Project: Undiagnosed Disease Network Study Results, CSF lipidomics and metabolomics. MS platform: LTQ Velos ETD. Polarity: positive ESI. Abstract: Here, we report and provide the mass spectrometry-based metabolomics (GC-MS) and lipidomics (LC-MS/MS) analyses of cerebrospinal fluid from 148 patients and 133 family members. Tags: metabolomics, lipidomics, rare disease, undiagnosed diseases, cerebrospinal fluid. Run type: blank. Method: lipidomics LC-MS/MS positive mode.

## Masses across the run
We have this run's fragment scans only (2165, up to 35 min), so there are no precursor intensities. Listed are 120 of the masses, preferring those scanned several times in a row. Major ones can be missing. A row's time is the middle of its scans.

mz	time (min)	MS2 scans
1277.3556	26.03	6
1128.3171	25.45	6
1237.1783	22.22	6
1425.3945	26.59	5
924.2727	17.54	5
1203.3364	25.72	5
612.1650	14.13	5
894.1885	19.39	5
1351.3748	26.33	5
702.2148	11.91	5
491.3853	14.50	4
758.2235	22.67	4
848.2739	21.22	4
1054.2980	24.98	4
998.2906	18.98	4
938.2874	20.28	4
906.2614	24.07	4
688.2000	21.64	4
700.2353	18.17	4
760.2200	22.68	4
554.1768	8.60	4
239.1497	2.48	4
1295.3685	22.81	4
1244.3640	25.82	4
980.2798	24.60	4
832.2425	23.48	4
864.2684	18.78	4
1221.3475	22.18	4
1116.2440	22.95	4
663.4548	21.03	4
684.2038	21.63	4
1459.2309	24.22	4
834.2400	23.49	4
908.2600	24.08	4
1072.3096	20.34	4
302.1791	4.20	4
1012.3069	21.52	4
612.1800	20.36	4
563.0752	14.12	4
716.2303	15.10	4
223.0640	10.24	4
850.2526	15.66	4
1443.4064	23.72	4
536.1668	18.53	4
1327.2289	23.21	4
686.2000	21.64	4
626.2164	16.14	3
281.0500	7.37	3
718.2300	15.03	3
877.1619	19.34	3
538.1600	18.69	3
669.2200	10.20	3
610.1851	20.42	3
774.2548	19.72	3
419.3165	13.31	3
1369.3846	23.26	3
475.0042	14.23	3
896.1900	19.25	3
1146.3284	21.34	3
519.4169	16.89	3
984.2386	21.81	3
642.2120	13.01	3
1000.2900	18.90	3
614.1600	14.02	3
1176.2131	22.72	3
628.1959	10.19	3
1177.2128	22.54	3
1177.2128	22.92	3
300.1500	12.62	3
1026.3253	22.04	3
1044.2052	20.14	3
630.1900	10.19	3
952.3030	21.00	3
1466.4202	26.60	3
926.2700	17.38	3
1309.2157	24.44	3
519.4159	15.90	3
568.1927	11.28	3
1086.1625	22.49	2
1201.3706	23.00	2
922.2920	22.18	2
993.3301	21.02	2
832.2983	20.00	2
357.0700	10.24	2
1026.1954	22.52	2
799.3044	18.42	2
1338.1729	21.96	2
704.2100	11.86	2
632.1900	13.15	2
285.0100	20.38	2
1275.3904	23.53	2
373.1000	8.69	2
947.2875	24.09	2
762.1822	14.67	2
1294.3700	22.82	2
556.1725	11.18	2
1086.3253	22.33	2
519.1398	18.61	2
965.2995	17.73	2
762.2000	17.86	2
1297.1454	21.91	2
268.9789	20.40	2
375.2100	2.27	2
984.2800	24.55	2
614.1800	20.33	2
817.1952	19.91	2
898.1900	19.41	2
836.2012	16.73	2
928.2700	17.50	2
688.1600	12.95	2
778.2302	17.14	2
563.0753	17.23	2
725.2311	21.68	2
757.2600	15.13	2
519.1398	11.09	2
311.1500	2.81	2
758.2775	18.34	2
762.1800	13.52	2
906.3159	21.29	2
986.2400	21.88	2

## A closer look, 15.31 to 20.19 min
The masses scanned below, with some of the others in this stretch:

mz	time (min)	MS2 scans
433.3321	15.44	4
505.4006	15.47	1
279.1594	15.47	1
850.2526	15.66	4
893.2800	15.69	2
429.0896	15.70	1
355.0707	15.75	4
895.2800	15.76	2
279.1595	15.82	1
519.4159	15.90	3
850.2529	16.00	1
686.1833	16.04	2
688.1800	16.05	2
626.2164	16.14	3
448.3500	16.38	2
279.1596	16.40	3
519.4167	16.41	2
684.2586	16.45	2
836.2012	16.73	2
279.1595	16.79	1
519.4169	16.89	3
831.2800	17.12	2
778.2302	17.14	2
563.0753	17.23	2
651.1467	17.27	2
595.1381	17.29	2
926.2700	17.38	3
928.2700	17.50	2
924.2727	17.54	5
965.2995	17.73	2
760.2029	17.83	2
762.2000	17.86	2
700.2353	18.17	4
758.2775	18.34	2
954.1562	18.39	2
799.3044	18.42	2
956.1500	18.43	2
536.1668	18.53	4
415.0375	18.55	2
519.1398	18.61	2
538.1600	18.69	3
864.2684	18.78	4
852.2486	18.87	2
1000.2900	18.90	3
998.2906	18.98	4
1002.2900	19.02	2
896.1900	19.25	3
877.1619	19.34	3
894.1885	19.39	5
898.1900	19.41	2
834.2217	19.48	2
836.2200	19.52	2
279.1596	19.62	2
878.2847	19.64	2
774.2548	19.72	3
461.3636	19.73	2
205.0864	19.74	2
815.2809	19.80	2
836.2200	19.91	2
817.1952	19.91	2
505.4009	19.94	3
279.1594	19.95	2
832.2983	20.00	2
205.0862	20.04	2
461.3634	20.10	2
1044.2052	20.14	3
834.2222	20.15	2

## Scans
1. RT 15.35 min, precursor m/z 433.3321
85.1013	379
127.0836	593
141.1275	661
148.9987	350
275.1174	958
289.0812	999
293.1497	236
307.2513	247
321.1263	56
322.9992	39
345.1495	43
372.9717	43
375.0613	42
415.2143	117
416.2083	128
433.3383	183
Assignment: Ion formula probably C27H45O4+. A better scan would help confirm this. Some main peaks are unassigned, so the spectrum may be mixed.

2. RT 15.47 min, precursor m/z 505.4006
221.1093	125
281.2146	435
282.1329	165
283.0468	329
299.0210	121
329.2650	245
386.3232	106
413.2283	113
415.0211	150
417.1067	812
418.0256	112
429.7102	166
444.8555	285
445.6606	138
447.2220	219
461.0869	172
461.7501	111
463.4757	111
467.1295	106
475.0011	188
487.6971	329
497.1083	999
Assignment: Ion formula probably C30H53N2O4+. A better scan would help confirm this. Some main peaks are unassigned, so the spectrum may be mixed.

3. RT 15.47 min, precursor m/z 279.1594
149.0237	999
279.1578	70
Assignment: C16H23O4+; most likely C16H22O4 as [M+H]+. No structure assigned. Confidence 0.85. Class: Benzene and substituted derivatives.
Chance of each structure for C16H22O4 [M+H]+:
  Diisobutyl phthalate, CC(C)COC(=O)c1ccccc1C(=O)OCC(C)C, p=15%
  Dibutyl phthalate, CCCCOC(=O)c1ccccc1C(=O)OCCCC, p=7%
  Octyl hydrogen phthalate, CCCCCCCCOC(=O)c1ccccc1C(=O)O, p=6%
  none of these, p=72%
Fragment ions:
  149.0237 C8H5O3+
  279.1578 C16H23O4+ precursor

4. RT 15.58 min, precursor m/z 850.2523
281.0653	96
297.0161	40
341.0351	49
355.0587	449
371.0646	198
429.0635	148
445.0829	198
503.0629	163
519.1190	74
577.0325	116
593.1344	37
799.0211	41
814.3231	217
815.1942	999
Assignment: Likely siloxane background ion. A better scan would help confirm this. Confidence 0.93.

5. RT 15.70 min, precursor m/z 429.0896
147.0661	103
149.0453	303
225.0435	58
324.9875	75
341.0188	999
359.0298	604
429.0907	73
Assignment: Likely siloxane background ion. Confidence 0.95.

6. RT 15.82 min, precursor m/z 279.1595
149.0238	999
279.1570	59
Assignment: C16H23O4+; most likely C16H22O4 as [M+H]+. No structure assigned. Confidence 0.95. Class: Benzene and substituted derivatives.
Chance of each structure for C16H22O4 [M+H]+:
  Dibutyl phthalate, CCCCOC(=O)c1ccccc1C(=O)OCCCC, p=15%
  Octyl hydrogen phthalate, CCCCCCCCOC(=O)c1ccccc1C(=O)O, p=6%
  Diisobutyl phthalate, CC(C)COC(=O)c1ccccc1C(=O)OCC(C)C, p=6%
  none of these, p=73%
Fragment ions:
  149.0238 C8H5O3+
  279.1570 C16H23O4+ precursor

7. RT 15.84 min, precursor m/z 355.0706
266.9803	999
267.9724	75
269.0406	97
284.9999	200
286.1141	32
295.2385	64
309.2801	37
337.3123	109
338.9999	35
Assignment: Likely siloxane background ion. A better scan would help confirm this. Confidence 0.93.

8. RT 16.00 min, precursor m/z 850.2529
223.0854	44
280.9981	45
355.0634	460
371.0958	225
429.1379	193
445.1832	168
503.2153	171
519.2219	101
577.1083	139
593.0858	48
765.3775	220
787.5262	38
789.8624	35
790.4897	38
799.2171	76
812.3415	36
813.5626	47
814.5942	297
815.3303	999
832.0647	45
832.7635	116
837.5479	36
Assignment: Likely siloxane background ion. A better scan would help confirm this. Confidence 0.93.

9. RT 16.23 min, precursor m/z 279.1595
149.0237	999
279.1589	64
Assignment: C16H23O4+; most likely C16H22O4 as [M+H]+. No structure assigned. Confidence 0.91. Class: Benzene and substituted derivatives.
Chance of each structure for C16H22O4 [M+H]+:
  Dibutyl phthalate, CCCCOC(=O)c1ccccc1C(=O)OCCCC, p=26%
  Octyl hydrogen phthalate, CCCCCCCCOC(=O)c1ccccc1C(=O)O, p=6%
  Diisobutyl phthalate, CC(C)COC(=O)c1ccccc1C(=O)OCC(C)C, p=5%
  none of these, p=63%
Fragment ions:
  149.0237 C8H5O3+
  279.1589 C16H23O4+ precursor

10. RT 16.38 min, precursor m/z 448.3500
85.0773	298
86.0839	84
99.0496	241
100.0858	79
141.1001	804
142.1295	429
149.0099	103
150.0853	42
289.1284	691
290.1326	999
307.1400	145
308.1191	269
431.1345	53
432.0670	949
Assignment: Fragments with one fitting formula: 100.0858 C4H10N3+, 85.0773 C4H9N2+. No formula scored well. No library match.

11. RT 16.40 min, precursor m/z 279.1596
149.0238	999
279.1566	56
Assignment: C16H23O4+; most likely C16H22O4 as [M+H]+. No structure assigned. Confidence 0.95. Class: Benzene and substituted derivatives.
Chance of each structure for C16H22O4 [M+H]+:
  Octyl hydrogen phthalate, CCCCCCCCOC(=O)c1ccccc1C(=O)O, p=15%
  Diisobutyl phthalate, CC(C)COC(=O)c1ccccc1C(=O)OCC(C)C, p=6%
  Dibutyl phthalate, CCCCOC(=O)c1ccccc1C(=O)OCCCC, p=6%
  none of these, p=73%
Fragment ions:
  149.0238 C8H5O3+
  279.1566 C16H23O4+ precursor

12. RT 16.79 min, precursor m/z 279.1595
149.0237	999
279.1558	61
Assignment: C16H23O4+; most likely C16H22O4 as [M+H]+. No structure assigned. Confidence 0.97. Class: Benzene and substituted derivatives.
Chance of each structure for C16H22O4 [M+H]+:
  Dibutyl phthalate, CCCCOC(=O)c1ccccc1C(=O)OCCCC, p=29%
  Diisobutyl phthalate, CC(C)COC(=O)c1ccccc1C(=O)OCC(C)C, p=7%
  Octyl hydrogen phthalate, CCCCCCCCOC(=O)c1ccccc1C(=O)O, p=6%
  none of these, p=58%
Fragment ions:
  149.0237 C8H5O3+

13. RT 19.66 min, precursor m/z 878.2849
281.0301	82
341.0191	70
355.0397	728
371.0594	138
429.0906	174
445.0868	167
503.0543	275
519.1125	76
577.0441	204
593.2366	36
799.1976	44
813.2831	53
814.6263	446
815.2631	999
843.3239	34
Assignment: Likely siloxane background ion. A better scan would help confirm this. Confidence 0.93.

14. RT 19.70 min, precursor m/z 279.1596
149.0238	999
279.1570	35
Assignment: C16H23O4+; most likely C16H22O4 as [M+H]+. No structure assigned. Confidence 0.78. Class: Benzene and substituted derivatives.
Chance of each structure for C16H22O4 [M+H]+:
  Octyl hydrogen phthalate, CCCCCCCCOC(=O)c1ccccc1C(=O)O, p=25%
  Diisobutyl phthalate, CC(C)COC(=O)c1ccccc1C(=O)OCC(C)C, p=6%
  Dibutyl phthalate, CCCCOC(=O)c1ccccc1C(=O)OCCCC, p=5%
  none of these, p=64%
Fragment ions:
  149.0238 C8H5O3+
  279.1570 C16H23O4+ precursor

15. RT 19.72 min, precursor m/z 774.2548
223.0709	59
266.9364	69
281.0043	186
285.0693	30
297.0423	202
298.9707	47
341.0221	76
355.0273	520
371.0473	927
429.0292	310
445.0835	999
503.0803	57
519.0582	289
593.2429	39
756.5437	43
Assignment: Likely siloxane background ion. A better scan would help confirm this. Confidence 0.93.

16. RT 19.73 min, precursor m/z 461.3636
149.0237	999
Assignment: C29H49O4+; most likely C29H48O4 as [M+H]+. No structure assigned. Confidence 0.90. Class: Benzene and substituted derivatives.
Chance of each structure for C29H48O4 [M+H]+:
  1-O-decyl 2-O-undecyl benzene-1,2-dicarboxylate, CCCCCCCCCCCOC(=O)c1ccccc1C(=O)OCCCCCCCCCC, p=16%
  2-henicosoxycarbonylbenzoic acid, CCCCCCCCCCCCCCCCCCCCCOC(=O)c1ccccc1C(=O)O, p=10%
  2-O-heptan-2-yl 1-O-tetradecyl benzene-1,2-dicarboxylate, CCCCCCCCCCCCCCOC(=O)c1ccccc1C(=O)OC(C)CCCCC, p=3%
  none of these, p=71%
Fragment ions:
  149.0237 C8H5O3+

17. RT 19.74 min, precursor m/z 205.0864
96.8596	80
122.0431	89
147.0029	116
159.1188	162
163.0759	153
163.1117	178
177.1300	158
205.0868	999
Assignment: Ion formula probably C12H13O3+. A better scan would help confirm this.

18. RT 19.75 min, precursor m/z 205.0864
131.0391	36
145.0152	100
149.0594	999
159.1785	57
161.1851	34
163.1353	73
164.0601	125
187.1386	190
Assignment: Ion formula probably C12H13O3+. A better scan would help confirm this. Confidence 0.72.
Chance of each structure for C12H12O3 [M+H]+:
  4-ethyl-7-methoxycoumarin, CCc1cc(=O)oc2cc(OC)ccc12, p=26%
  none of these, p=74%
Fragment ions:
  149.0594 C9H9O2+

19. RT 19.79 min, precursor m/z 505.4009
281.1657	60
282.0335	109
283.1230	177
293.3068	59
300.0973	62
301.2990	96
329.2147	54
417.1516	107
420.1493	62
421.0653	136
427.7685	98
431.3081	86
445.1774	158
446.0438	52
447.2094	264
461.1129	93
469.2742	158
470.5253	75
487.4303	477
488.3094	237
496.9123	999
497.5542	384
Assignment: Ion formula probably C30H53N2O4+. A better scan would help confirm this.

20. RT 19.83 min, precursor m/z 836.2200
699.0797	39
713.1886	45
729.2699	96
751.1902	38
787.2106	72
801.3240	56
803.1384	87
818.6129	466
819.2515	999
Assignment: Likely siloxane background ion. A better scan would help confirm this. Confidence 0.93.

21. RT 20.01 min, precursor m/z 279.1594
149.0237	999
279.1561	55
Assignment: C16H23O4+; most likely C16H22O4 as [M+H]+. No structure assigned. Confidence 0.70. Class: Benzene and substituted derivatives.
Chance of each structure for C16H22O4 [M+H]+:
  Diisobutyl phthalate, CC(C)COC(=O)c1ccccc1C(=O)OCC(C)C, p=26%
  Dibutyl phthalate, CCCCOC(=O)c1ccccc1C(=O)OCCCC, p=6%
  Octyl hydrogen phthalate, CCCCCCCCOC(=O)c1ccccc1C(=O)O, p=5%
  none of these, p=63%
Fragment ions:
  149.0237 C8H5O3+

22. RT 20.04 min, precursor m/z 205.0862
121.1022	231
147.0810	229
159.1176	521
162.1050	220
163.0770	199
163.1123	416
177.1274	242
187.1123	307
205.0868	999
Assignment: Ion formula probably C12H13O3+. A better scan would help confirm this.

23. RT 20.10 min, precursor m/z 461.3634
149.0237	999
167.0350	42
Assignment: C29H49O4+; most likely C29H48O4 as [M+H]+. No structure assigned. Confidence 0.98. Class: Benzene and substituted derivatives.
Chance of each structure for C29H48O4 [M+H]+:
  1-O-decyl 2-O-undecyl benzene-1,2-dicarboxylate, CCCCCCCCCCCOC(=O)c1ccccc1C(=O)OCCCCCCCCCC, p=23%
  2-henicosoxycarbonylbenzoic acid, CCCCCCCCCCCCCCCCCCCCCOC(=O)c1ccccc1C(=O)O, p=11%
  none of these, p=66%
Fragment ions:
  149.0237 C8H5O3+
  167.0350 C8H7O4+

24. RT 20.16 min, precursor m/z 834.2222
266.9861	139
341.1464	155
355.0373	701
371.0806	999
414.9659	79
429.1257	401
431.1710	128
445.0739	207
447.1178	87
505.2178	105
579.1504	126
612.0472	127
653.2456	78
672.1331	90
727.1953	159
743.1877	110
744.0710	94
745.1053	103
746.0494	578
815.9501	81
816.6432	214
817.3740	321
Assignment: Likely siloxane background ion. A better scan would help confirm this. Confidence 0.93.

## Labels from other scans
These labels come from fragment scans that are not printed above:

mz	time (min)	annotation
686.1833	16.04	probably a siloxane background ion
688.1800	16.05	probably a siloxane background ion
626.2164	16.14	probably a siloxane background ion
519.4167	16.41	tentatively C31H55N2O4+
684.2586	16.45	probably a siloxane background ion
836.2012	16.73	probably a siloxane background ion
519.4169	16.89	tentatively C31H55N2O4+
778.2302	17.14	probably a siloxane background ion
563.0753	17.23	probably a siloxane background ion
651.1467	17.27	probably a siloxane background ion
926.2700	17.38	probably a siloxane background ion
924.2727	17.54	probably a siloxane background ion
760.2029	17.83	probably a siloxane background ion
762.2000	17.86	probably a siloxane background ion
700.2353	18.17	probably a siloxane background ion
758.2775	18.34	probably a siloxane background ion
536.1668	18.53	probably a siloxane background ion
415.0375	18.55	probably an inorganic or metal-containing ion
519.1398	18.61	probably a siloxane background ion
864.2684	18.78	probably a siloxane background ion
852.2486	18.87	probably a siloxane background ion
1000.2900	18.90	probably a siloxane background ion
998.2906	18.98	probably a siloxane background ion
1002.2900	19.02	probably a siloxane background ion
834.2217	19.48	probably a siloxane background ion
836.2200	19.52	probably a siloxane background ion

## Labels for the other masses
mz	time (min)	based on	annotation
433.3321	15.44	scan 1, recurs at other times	tentatively C27H45O4+ (the spectrum may be mixed) (perhaps background, or a peak's tail)
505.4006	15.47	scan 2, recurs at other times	tentatively C30H53N2O4+ (the spectrum may be mixed) (perhaps background, or a peak's tail)
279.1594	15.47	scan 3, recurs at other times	probably C16H22O4 [M+H]+ (perhaps background, or a peak's tail)
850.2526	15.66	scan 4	probably a siloxane background ion
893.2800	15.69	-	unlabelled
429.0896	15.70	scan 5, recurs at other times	probably a siloxane background ion (perhaps background, or a peak's tail)
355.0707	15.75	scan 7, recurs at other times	probably a siloxane background ion (perhaps background, or a peak's tail)
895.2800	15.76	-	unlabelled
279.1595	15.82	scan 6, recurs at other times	probably C16H22O4 [M+H]+ (perhaps background, or a peak's tail)
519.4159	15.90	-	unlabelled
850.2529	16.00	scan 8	probably a siloxane background ion
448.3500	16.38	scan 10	unlabelled
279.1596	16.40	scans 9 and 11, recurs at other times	probably C16H22O4 [M+H]+ (perhaps background, or a peak's tail)
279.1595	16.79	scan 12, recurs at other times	probably C16H22O4 [M+H]+ (perhaps background, or a peak's tail)
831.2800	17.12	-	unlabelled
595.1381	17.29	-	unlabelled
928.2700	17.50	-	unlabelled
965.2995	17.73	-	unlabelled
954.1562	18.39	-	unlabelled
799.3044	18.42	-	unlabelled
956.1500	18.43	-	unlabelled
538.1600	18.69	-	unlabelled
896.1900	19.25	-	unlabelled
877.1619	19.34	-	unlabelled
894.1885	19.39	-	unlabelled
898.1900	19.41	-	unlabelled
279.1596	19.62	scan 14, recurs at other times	probably C16H22O4 [M+H]+ (perhaps background, or a peak's tail)
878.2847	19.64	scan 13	probably a siloxane background ion
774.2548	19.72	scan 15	probably a siloxane background ion
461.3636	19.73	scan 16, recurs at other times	probably C29H48O4 [M+H]+ (perhaps background, or a peak's tail)
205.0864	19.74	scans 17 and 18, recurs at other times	tentatively C12H13O3+ (perhaps background, or a peak's tail)
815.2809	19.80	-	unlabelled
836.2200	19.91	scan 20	probably a siloxane background ion
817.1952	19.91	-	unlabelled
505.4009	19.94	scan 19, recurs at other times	tentatively C30H53N2O4+ (perhaps background, or a peak's tail)
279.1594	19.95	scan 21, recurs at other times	probably C16H22O4 [M+H]+ (perhaps background, or a peak's tail)
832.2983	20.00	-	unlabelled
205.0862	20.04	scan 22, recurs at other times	tentatively C12H13O3+ (perhaps background, or a peak's tail)
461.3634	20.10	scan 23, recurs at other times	probably C29H48O4 [M+H]+ (perhaps background, or a peak's tail)
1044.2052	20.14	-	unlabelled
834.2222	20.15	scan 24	probably a siloxane background ion